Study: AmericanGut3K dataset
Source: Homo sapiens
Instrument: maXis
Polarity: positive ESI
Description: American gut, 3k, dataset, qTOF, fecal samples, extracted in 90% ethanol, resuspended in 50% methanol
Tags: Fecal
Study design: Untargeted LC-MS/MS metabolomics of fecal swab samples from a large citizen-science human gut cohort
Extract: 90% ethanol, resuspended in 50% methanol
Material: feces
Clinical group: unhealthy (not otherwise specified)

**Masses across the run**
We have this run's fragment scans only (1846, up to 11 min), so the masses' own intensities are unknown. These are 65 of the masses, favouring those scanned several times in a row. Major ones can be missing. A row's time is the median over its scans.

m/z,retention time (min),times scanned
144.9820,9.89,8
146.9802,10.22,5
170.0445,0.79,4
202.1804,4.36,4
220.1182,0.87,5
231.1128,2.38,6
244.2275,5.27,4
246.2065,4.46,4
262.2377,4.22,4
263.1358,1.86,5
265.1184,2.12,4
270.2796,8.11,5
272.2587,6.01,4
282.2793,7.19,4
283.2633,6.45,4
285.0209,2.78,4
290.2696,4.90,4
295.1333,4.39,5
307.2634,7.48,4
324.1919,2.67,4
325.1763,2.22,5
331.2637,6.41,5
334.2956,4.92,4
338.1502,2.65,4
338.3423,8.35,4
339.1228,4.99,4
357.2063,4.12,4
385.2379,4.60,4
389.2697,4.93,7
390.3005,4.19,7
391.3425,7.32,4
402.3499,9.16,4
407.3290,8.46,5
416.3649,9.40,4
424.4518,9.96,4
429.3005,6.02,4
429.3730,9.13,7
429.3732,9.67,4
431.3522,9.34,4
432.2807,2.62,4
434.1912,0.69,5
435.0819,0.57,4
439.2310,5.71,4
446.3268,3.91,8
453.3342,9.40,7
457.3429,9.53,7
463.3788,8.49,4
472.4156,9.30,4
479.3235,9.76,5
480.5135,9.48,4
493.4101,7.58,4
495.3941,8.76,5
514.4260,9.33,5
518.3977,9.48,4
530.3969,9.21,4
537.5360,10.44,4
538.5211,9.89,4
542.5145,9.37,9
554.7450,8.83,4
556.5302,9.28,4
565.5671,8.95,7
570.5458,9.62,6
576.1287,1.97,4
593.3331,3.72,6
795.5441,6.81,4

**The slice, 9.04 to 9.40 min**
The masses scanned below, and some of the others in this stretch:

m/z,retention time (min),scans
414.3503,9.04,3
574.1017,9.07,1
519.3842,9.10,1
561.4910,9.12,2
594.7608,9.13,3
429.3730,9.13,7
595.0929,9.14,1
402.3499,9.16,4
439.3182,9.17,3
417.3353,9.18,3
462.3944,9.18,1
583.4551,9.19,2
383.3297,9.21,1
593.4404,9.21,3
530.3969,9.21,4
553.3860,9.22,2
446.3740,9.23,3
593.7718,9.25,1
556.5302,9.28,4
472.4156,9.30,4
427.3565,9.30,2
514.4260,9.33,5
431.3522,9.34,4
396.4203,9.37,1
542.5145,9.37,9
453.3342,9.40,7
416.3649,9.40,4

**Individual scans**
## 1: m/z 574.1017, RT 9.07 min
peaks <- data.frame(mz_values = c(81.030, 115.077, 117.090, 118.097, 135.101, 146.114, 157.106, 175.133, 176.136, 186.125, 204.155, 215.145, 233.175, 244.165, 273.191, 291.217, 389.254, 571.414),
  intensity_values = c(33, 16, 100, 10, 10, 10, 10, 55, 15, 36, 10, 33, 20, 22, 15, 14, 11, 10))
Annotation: Low-mass fragments fit 135.101 C6H15O3+, 118.097 C4H12N3O+.

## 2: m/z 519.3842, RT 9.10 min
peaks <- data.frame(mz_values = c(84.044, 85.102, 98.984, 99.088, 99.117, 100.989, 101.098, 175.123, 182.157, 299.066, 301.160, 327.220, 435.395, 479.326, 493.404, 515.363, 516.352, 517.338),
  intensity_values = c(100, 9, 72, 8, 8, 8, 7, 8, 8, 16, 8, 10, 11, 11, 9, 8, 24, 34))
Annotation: Low-mass fragments fit 99.117 C7H15+, 85.102 C6H13+, 84.044 C4H6NO+. Often a marker: 84.044 (glutamate or glutamine fragment); isomers are possible.

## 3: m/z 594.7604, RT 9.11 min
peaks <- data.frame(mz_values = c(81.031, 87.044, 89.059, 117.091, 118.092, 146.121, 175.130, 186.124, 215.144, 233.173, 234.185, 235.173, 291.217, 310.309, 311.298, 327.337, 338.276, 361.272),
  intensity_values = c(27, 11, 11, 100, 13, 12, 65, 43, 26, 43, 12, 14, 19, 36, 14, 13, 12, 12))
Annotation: Low-mass fragments fit 117.091 C6H13O2+, 89.059 C4H9O2+, 87.044 C4H7O2+.

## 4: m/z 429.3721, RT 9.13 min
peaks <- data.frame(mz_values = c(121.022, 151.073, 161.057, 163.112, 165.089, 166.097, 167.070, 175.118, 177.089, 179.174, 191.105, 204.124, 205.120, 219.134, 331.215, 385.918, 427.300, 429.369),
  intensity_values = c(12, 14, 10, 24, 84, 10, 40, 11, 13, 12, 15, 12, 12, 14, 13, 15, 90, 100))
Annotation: Low-mass fragments fit 166.097 C8H12N3O+, 163.112 C11H15O+.

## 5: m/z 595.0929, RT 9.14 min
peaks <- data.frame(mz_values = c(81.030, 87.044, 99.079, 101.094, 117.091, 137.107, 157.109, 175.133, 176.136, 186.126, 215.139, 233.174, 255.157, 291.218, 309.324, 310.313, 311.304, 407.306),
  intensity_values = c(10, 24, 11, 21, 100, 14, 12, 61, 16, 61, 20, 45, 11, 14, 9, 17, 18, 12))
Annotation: Low-mass fragments fit 137.107 C8H13N2+, 117.091 C6H13O2+, 87.044 C4H7O2+.

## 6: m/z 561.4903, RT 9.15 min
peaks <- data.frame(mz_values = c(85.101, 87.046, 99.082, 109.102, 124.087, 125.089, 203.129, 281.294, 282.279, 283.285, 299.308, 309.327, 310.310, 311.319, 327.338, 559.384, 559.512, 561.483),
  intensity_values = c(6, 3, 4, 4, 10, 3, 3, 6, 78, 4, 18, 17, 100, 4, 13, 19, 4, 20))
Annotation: Best ion formula, uncertain: C36H65O4+. This scan alone may not settle the call. Much of the strong signal is not assigned to this ion.

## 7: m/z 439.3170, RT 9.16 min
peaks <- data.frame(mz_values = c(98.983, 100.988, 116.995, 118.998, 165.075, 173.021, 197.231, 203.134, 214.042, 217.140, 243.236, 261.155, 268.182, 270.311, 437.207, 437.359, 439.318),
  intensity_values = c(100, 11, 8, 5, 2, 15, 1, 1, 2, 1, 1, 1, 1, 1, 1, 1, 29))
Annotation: Best ion formula, uncertain: C27H44NaO3+. This ion alone may not settle the call. Confidence 0.79.
Peaks: 173.021 = C8H6NaO3+ | 439.318 = C27H44NaO3+ precursor

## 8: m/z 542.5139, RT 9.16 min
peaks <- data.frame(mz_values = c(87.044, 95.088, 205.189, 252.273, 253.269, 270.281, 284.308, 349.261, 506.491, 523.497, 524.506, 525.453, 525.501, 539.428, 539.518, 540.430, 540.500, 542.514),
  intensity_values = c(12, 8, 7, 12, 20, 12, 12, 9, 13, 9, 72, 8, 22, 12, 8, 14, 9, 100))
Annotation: C33H68NO4+; most likely C33H67NO4 as [M+H]+. No structure assigned.

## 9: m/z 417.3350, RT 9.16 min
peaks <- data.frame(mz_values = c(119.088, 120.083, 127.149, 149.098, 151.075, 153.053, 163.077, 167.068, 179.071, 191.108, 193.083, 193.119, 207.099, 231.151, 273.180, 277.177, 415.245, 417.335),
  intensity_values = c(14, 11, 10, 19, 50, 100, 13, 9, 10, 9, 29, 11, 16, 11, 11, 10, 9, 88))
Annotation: Best ion formula, uncertain: C27H45O3+. This scan alone may not settle the call.

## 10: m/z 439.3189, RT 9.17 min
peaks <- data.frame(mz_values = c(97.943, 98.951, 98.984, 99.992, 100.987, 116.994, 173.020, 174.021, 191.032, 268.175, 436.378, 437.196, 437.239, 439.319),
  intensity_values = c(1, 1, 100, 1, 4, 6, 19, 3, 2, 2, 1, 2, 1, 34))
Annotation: Best ion formula, uncertain: C27H44NaO3+. This ion alone may not settle the call. Confidence 0.85.
Peaks: 173.020 = C8H6NaO3+ | 439.319 = C27H44NaO3+ precursor

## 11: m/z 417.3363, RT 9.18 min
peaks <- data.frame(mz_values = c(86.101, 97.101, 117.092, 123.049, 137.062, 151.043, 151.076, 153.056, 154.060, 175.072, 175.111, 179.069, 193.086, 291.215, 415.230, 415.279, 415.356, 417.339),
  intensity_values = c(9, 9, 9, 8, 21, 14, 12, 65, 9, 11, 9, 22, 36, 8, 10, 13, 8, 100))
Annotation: Low-mass fragments fit 97.101 C7H13+.

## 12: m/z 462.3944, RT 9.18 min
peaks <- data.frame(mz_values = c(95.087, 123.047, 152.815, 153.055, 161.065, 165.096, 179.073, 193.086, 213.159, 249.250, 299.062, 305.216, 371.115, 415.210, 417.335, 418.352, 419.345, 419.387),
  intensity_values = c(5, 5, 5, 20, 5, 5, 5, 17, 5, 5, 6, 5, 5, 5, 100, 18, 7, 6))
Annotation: Ion formula C29H52NO3+; adduct and structure open. Confidence 0.91.
Peaks: 153.055 = C8H9O3+ | 193.086 = C11H13O3+ | 417.335 = C27H45O3+ (C2H7N lost) | 419.387 = C28H51O2+ (HNCO lost)

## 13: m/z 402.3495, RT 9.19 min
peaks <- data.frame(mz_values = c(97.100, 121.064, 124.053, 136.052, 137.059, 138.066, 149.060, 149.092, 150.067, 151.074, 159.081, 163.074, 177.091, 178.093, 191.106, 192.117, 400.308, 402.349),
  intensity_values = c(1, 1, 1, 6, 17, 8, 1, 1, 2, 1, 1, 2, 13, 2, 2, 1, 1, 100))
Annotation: Low-mass fragments fit 149.092 C5H13N2O3+, 138.066 C6H8N3O+.

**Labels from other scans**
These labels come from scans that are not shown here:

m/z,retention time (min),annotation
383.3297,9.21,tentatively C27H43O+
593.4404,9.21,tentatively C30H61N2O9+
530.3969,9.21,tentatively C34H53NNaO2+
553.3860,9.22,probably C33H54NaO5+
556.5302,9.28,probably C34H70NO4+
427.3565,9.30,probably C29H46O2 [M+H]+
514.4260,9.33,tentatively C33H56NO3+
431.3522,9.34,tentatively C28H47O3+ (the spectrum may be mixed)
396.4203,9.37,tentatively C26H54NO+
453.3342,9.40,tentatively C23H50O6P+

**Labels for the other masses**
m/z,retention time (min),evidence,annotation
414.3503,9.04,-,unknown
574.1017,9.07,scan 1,unknown
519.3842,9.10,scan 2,unknown
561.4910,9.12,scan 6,tentatively C36H65O4+ (the spectrum may be mixed)
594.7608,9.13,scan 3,unknown
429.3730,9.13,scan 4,unknown
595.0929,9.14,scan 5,unknown
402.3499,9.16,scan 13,unknown
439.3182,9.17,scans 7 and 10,tentatively C27H44NaO3+
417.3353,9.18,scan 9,tentatively C27H45O3+
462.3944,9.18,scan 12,C29H52NO3+
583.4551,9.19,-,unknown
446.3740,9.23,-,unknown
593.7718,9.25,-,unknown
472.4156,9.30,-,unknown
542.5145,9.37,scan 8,probably C33H67NO4 [M+H]+
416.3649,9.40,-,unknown